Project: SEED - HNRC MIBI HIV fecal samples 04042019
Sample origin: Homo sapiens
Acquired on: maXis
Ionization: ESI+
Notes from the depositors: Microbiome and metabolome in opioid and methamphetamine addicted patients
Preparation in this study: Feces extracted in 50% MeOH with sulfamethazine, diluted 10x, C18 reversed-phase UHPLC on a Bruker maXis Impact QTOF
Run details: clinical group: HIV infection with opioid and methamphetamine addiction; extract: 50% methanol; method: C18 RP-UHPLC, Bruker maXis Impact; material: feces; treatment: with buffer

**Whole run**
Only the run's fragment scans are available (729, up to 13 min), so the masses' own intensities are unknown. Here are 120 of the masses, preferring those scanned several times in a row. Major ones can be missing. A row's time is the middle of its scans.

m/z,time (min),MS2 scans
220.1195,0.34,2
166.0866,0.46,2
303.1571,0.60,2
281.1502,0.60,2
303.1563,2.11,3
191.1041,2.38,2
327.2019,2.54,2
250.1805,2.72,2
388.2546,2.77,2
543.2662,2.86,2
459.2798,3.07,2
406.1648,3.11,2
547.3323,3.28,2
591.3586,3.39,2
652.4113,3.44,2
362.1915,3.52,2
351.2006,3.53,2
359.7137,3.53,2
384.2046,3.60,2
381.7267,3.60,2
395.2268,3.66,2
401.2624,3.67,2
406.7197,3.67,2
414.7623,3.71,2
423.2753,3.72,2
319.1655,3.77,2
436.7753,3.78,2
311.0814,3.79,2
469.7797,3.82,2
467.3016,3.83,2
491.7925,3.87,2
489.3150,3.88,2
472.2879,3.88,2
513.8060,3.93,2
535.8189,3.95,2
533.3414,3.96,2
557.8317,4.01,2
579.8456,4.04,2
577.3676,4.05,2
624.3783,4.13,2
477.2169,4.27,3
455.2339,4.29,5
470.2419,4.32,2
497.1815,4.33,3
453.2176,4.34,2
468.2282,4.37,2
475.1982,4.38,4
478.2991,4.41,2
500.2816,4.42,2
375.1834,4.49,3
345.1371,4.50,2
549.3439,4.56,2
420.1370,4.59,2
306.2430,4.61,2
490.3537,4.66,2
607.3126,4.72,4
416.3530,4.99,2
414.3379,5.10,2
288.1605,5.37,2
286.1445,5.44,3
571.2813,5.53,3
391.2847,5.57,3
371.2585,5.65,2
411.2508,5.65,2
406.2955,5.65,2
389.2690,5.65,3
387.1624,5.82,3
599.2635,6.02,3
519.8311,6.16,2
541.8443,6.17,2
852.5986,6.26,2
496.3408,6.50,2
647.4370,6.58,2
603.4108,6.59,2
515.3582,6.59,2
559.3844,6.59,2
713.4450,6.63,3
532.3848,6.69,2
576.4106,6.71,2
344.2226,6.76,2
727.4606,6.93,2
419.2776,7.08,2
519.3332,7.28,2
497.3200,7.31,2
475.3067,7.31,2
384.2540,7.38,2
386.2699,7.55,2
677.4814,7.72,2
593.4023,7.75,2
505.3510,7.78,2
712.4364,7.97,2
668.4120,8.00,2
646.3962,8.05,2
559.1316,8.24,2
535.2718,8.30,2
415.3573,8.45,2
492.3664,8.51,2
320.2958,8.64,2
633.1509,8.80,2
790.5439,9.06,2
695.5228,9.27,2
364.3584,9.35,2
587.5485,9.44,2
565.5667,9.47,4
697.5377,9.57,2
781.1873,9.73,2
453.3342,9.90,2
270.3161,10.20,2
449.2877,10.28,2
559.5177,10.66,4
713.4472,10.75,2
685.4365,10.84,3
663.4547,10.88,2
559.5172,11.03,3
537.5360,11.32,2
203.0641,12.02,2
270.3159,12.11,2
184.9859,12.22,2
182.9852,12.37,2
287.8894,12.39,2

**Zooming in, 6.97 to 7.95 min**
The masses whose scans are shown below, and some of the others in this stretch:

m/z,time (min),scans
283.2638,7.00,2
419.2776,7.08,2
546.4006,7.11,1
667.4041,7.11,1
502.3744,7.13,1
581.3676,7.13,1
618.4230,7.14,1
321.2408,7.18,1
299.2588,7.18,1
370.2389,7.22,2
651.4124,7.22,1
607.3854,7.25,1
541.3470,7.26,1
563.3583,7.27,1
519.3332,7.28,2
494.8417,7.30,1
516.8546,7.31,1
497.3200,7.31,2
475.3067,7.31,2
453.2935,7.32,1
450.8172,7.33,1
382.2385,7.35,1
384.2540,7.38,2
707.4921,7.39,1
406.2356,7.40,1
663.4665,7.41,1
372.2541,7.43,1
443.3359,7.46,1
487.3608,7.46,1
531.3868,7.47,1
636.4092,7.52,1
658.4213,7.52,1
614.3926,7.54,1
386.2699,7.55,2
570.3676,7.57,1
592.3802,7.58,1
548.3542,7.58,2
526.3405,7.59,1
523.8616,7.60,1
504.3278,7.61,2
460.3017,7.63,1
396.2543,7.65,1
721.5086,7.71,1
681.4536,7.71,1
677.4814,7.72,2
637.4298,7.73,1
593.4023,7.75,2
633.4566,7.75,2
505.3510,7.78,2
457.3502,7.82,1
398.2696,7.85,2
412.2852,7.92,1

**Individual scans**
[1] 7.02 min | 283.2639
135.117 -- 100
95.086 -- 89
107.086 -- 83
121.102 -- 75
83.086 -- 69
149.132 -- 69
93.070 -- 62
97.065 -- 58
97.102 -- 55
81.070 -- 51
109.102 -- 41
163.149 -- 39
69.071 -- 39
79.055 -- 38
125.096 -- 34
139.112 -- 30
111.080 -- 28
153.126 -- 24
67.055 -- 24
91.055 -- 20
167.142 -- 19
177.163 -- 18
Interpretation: C18H35O2+; most likely C18H34O2 as [M+H]+. No structure assigned. Likely class: Fatty Acyls.
Fragment ions:
m/z 69.071 C5H9+
m/z 79.055 C6H7+
m/z 81.070 C6H9+
m/z 83.086 C6H11+
m/z 91.055 C7H7+
m/z 93.070 C7H9+
m/z 95.086 C7H11+ (C11H24O2 lost)
m/z 97.065 C6H9O+ (C12H26O lost)
m/z 97.102 C7H13+ (C11H22O2 lost)
m/z 107.086 C8H11+
m/z 109.102 C8H13+ (C10H22O2 lost)
m/z 111.080 C7H11O+ (C11H24O lost)
m/z 121.102 C9H13+
m/z 125.096 C8H13O+ (C10H22O lost)
m/z 135.117 C10H15+
m/z 139.112 C9H15O+ (C9H20O lost)
m/z 149.132 C11H17+

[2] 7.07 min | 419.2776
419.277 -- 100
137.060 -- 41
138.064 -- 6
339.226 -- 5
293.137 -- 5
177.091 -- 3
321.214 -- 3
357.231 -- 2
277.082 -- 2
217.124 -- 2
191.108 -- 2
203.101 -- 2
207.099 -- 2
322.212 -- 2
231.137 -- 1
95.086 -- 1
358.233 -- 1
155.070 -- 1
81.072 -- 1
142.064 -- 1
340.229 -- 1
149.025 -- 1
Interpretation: Tentative composition C23H40NaO5+. This scan alone may not settle the call.
Fragment ions:
m/z 137.060 C8H9O2+
m/z 177.091 C11H13O2+
m/z 293.137 C14H22NaO5+ (C9H18 lost)
m/z 419.277 C23H40NaO5+ precursor

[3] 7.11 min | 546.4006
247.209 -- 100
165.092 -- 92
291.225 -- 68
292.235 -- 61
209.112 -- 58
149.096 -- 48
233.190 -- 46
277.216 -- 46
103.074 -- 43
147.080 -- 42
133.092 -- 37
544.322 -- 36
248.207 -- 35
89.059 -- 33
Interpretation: Tentative composition C29H56NO8+.

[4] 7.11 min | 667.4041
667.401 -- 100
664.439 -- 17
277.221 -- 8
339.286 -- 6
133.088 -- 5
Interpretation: The ion is C34H60NaO11+. Another ion of the same compound would help confirm this.

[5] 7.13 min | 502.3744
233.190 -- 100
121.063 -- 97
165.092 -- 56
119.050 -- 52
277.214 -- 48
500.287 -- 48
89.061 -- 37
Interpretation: Tentative composition C27H52NO7+.

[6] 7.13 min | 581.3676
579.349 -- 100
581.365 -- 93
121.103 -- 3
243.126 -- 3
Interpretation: Tentative composition C30H54NaO9+. Another ion of the same compound would help confirm this.

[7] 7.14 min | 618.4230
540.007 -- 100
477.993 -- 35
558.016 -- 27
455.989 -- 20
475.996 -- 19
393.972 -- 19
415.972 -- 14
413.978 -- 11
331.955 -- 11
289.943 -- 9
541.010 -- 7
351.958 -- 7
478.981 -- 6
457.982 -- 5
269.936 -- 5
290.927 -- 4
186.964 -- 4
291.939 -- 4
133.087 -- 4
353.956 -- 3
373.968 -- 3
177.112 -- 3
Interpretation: The ion is C32H60NO10+. This scan alone may not settle the call. Some main peaks are unassigned, so the spectrum may be mixed.

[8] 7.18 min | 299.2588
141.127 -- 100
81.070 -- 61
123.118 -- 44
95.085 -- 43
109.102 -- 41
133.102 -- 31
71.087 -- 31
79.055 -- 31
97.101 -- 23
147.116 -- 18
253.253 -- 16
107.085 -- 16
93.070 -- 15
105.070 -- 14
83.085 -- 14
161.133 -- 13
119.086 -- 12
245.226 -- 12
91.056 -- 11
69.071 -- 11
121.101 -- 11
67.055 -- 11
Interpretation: [M+H]+ of C18H34O3; best candidate, uncertain: 10-Oxooctadecanoic acid, CCCCCCCCC(=O)CCCCCCCCC(=O)O. Likely class: Fatty Acyls.
Ranked candidates for C18H34O3 [M+H]+:
10-Oxooctadecanoic acid, CCCCCCCCC(=O)CCCCCCCCC(=O)O, p=0.65
none of these, p=0.35
Fragment ions:
m/z 67.055 C5H7+
m/z 71.087 C5H11+
m/z 79.055 C6H7+
m/z 81.070 C6H9+
m/z 83.085 C6H11+
m/z 93.070 C7H9+
m/z 95.085 C7H11+
m/z 97.101 C7H13+
m/z 105.070 C8H9+
m/z 107.085 C8H11+
m/z 109.102 C8H13+ (C10H22O3 lost)
m/z 119.086 C9H11+
m/z 121.101 C9H13+
m/z 123.118 C9H15+ (C9H20O3 lost)
m/z 133.102 C10H13+
m/z 141.127 C9H17O+ (C9H18O2 lost)
m/z 147.116 C11H15+
m/z 161.133 C12H17+
m/z 245.226 C18H29+ (3 H2O lost)
m/z 253.253 C17H33O+ (CH2O2 lost)

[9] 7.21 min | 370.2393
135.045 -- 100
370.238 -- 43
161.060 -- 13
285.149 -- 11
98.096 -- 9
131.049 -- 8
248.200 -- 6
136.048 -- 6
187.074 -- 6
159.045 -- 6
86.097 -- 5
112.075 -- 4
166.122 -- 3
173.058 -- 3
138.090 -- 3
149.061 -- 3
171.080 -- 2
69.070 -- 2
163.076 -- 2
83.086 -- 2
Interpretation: The ion is C23H32NO3+. Likely class: Benzodioxoles.
Fragment ions:
m/z 86.097 C5H12N+
m/z 98.096 C6H12N+
m/z 131.049 C9H7O+
m/z 135.045 C8H7O2+
m/z 159.045 C10H7O2+
m/z 161.060 C10H9O2+
m/z 285.149 C18H21O3+ (C5H11N lost)
m/z 370.238 C23H32NO3+ precursor

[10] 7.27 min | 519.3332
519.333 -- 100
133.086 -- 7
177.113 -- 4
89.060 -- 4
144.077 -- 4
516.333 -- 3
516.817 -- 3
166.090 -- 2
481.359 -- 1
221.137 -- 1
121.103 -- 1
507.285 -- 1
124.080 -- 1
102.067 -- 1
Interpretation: Low-mass fragments fit 144.077 C5H10N3O2+, 133.086 C6H13O3+, 89.060 C4H9O2+. Often a marker: 133.086 (polyethylene glycol unit), 89.060 (polyethylene glycol unit); isomers are possible.

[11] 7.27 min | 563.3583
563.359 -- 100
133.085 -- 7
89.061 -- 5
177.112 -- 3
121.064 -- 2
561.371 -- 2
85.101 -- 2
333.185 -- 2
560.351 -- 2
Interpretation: Low-mass fragments fit 121.064 C8H9O+, 85.101 C6H13+.

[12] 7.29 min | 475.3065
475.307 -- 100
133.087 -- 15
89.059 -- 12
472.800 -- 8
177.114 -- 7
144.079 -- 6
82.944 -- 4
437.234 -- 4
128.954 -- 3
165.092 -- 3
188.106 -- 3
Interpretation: Low-mass fragments fit 133.087 C6H13O3+, 89.059 C4H9O2+. Often a marker: 133.087 (polyethylene glycol unit), 89.059 (polyethylene glycol unit); isomers are possible.

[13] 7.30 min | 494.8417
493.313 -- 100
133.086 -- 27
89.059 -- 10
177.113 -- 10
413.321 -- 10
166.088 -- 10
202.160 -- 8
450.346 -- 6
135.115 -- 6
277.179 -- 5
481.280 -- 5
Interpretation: Low-mass fragments fit 133.086 C6H13O3+, 89.059 C4H9O2+. Often a marker: 133.086 (polyethylene glycol unit); isomers are possible.

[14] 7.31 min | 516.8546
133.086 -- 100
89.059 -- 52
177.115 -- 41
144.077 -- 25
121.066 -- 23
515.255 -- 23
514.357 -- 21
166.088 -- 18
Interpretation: Low-mass fragments fit 144.077 C5H10N3O2+, 133.086 C6H13O3+, 89.059 C4H9O2+. Often a marker: 133.086 (polyethylene glycol unit), 89.059 (polyethylene glycol unit); isomers are possible.

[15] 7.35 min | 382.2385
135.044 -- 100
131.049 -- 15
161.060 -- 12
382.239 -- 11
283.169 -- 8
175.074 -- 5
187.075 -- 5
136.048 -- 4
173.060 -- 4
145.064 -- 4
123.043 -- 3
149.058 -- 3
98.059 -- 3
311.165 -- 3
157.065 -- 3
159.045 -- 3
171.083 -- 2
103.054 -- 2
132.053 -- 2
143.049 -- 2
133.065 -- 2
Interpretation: The ion is C24H32NO3+. Likely class: Benzodioxoles.
Fragment ions:
m/z 131.049 C9H7O+
m/z 135.044 C8H7O2+
m/z 161.060 C10H9O2+
m/z 173.060 C11H9O2+
m/z 187.075 C12H11O2+ (C12H21NO lost)
m/z 283.169 C19H23O2+ (C5H9NO lost)
m/z 382.239 C24H32NO3+ precursor

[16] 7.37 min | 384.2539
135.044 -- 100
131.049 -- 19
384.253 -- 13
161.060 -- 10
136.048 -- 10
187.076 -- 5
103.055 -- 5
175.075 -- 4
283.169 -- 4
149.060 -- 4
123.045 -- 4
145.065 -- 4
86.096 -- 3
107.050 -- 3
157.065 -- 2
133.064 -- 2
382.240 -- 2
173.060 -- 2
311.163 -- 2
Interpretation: [M+H]+ of guineensine (C24H33NO3); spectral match. CC(C)CNC(=O)C=CC=CCCCCCCC=Cc1ccc2c(c1)OCO2 Chain, branch and double-bond positions are not determined. (Organoheterocyclic compounds / Benzodioxoles).
Fragment ions:
m/z 103.055 C8H7+
m/z 107.050 C7H7O+
m/z 123.045 C7H7O2+
m/z 131.049 C9H7O+
m/z 135.044 C8H7O2+
m/z 145.065 C10H9O+
m/z 149.060 C9H9O2+
m/z 157.065 C11H9O+
m/z 161.060 C10H9O2+
m/z 173.060 C11H9O2+
m/z 175.075 C11H11O2+
m/z 187.076 C12H11O2+ (C12H23NO lost)
m/z 283.169 C19H23O2+ (C5H11NO lost)
m/z 384.253 C24H34NO3+ precursor

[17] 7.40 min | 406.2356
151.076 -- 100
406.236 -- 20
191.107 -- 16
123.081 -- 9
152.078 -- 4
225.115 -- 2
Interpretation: Elutes with scan 16, and the two masses fit one molecule, C24H33NO3, as [M+H]+ there and [M+Na]+ here. Likely guineensine, CC(C)CNC(=O)C=CC=CCCCCCCC=Cc1ccc2c(c1)OCO2 or a close isomer (C24H33NO3, [M+Na]+). Likely class: Benzodioxoles. Another ion of the same compound would help confirm this.
Fragment ions:
m/z 123.081 C8H11O+
m/z 151.076 C9H11O2+
m/z 191.107 C12H15O2+
m/z 406.236 C24H33NNaO3+ precursor

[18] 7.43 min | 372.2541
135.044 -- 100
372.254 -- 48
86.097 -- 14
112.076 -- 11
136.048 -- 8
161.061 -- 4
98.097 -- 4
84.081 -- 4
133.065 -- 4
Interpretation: C23H34NO3+; most likely C23H33NO3 as [M+H]+. No structure assigned.
Ranked candidates for C23H33NO3 [M+H]+:
11-(1,3-benzodioxol-5-yl)-1-piperidin-1-ylundec-10-en-1-one, O=C(CCCCCCCCC=Cc1ccc2c(c1)OCO2)N1CCCCC1 (in silico), p=0.22
none of these, p=0.78
Fragment ions:
m/z 86.097 C5H12N+
m/z 98.097 C6H12N+
m/z 112.076 C6H10NO+
m/z 135.044 C8H7O2+
m/z 161.061 C10H9O2+
m/z 372.254 C23H34NO3+ precursor

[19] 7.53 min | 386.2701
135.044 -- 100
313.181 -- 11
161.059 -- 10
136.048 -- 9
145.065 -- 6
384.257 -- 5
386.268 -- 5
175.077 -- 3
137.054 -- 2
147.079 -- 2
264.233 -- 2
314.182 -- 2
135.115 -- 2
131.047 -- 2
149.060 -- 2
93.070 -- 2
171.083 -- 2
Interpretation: The ion is C24H36NO3+. Likely class: Benzodioxoles.
Fragment ions:
m/z 135.044 C8H7O2+
m/z 145.065 C10H9O+
m/z 161.059 C10H9O2+
m/z 313.181 C20H25O3+ (C4H11N lost)
m/z 386.268 C24H36NO3+ precursor

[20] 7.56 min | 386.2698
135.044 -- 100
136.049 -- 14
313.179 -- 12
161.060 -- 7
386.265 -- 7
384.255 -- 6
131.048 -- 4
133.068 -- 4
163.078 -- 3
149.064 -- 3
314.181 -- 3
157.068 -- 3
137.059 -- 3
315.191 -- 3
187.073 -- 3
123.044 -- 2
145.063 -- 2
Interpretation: The ion is C24H36NO3+. Likely class: Benzodioxoles.
Fragment ions:
m/z 135.044 C8H7O2+
m/z 161.060 C10H9O2+
m/z 386.265 C24H36NO3+ precursor

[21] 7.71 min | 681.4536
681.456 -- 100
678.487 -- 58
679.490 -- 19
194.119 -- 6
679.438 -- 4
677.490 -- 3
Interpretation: Tentative composition C36H66NaO10+. Another ion of the same compound would help confirm this.

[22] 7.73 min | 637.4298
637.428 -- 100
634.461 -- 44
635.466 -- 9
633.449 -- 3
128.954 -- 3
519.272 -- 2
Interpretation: The ion is C34H62NaO9+. Another ion of the same compound would help confirm this.

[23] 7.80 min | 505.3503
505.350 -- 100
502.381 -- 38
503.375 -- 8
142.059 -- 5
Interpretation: Tentative composition C28H50NaO6+. This scan alone may not settle the call.

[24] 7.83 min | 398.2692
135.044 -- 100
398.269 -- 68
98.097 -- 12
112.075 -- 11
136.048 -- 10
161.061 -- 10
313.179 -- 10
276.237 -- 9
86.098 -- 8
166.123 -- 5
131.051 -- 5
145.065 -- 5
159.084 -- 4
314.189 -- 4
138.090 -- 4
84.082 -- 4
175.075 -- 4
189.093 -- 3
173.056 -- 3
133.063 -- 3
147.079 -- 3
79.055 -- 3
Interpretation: Tentatively O=C(C=CCCCCCCCCC=Cc1ccc2c(c1)OCO2)N1CCCCC1 or a related isomer (C25H35NO3, [M+H]+).
Fragment ions:
m/z 86.098 C5H12N+
m/z 98.097 C6H12N+
m/z 112.075 C6H10NO+
m/z 135.044 C8H7O2+
m/z 145.065 C10H9O+
m/z 161.061 C10H9O2+
m/z 166.123 C10H16NO+
m/z 313.179 C20H25O3+ (C5H11N lost)
m/z 398.269 C25H36NO3+ precursor

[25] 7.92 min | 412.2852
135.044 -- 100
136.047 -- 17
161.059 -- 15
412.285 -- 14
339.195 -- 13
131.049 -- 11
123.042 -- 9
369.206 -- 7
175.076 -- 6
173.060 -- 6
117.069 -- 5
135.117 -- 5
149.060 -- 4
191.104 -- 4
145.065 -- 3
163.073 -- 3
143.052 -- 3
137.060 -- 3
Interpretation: Tentative: Brachystamide b (C26H37NO3, [M+H]+), CC(C)CNC(=O)C=CC=CCCCCCCCCC=Cc1ccc2c(c1)OCO2, or a close isomer. Chain isomers are possible.
Fragment ions:
m/z 117.069 C9H9+
m/z 131.049 C9H7O+
m/z 135.044 C8H7O2+
m/z 135.117 C10H15+
m/z 137.060 C8H9O2+
m/z 145.065 C10H9O+
m/z 149.060 C9H9O2+
m/z 161.059 C10H9O2+
m/z 173.060 C11H9O2+
m/z 175.076 C11H11O2+
m/z 339.195 C22H27O3+ (C4H11N lost)
m/z 412.285 C26H38NO3+ precursor

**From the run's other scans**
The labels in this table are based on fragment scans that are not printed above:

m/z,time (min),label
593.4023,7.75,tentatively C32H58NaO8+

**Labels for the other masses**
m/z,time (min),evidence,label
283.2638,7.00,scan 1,probably C18H34O2 [M+H]+
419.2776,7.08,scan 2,tentatively C23H40NaO5+
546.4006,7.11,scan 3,tentatively C29H56NO8+
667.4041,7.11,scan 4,probably C34H60NaO11+
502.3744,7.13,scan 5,tentatively C27H52NO7+
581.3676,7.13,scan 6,tentatively C30H54NaO9+
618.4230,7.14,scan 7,probably C32H60NO10+ (the spectrum may be mixed)
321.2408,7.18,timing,probably [M+Na]+ of the molecule that gives 299.2588 (tentatively 10-Oxooctadecanoic acid)
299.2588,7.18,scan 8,"tentatively 10-Oxooctadecanoic acid, C18H34O3 [M+H]+"
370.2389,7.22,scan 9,C23H32NO3+
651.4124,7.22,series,"likely a PEG-type polymer or detergent, one of a series with steps of C2H4O"
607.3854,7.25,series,"likely a PEG-type polymer or detergent, one of a series with steps of C2H4O"
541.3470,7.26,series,"likely a PEG-type polymer or detergent, one of a series with steps of C2H4O"
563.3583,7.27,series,"likely a PEG-type polymer or detergent, one of a series with steps of C2H4O"
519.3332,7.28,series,"likely a PEG-type polymer or detergent, one of a series with steps of C2H4O"
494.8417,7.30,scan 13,unlabelled
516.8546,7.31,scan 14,unlabelled
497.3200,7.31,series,"likely a PEG-type polymer or detergent, one of a series with steps of C2H4O"
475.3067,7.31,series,"likely a PEG-type polymer or detergent, one of a series with steps of C2H4O"
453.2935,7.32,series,"likely a PEG-type polymer or detergent, one of a series with steps of C2H4O"
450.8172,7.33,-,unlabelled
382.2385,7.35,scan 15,C24H32NO3+
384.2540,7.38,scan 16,"putatively guineensine or an isomer, C24H33NO3 [M+H]+"
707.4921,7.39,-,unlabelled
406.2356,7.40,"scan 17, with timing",probably [M+Na]+ of the molecule that gives 384.2540 (putatively guineensine or an isomer)
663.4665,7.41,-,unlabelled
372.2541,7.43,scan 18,probably C23H33NO3 [M+H]+
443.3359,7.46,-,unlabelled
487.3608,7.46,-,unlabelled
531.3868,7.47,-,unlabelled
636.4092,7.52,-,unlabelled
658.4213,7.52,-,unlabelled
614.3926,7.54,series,"likely a PEG-type polymer or detergent, one of a series with steps of C2H4O"
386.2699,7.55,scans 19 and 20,C24H36NO3+
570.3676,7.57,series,"likely a PEG-type polymer or detergent, one of a series with steps of C2H4O"
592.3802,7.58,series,"likely a PEG-type polymer or detergent, one of a series with steps of C2H4O"
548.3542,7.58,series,"likely a PEG-type polymer or detergent, one of a series with steps of C2H4O"
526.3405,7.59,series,"likely a PEG-type polymer or detergent, one of a series with steps of C2H4O"
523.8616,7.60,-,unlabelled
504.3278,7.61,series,"likely a PEG-type polymer or detergent, one of a series with steps of C2H4O"
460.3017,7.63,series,"likely a PEG-type polymer or detergent, one of a series with steps of C2H4O"
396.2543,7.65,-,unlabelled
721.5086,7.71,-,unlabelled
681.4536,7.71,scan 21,tentatively C36H66NaO10+
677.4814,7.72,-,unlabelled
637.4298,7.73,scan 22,probably C34H62NaO9+
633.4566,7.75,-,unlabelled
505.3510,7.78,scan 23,tentatively C28H50NaO6+
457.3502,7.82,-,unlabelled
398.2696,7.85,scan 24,"tentatively O=C(C=CCCCCCCCCC=Cc1ccc2c(c1)OCO2)N1CCCCC1 or an isomer, C25H35NO3 [M+H]+"
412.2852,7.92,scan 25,"tentatively Brachystamide b or an isomer, C26H37NO3 [M+H]+"

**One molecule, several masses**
- At 7.18 min, 2 masses probably come from one molecule, tentatively 10-Oxooctadecanoic acid (C18H34O3): 299.2588 [M+H]+ and 321.2408 [M+Na]+.
- At 7.38 min, 2 masses probably come from one molecule, putatively guineensine or an isomer (C24H33NO3): 384.2540 [M+H]+ and 406.2356 [M+Na]+.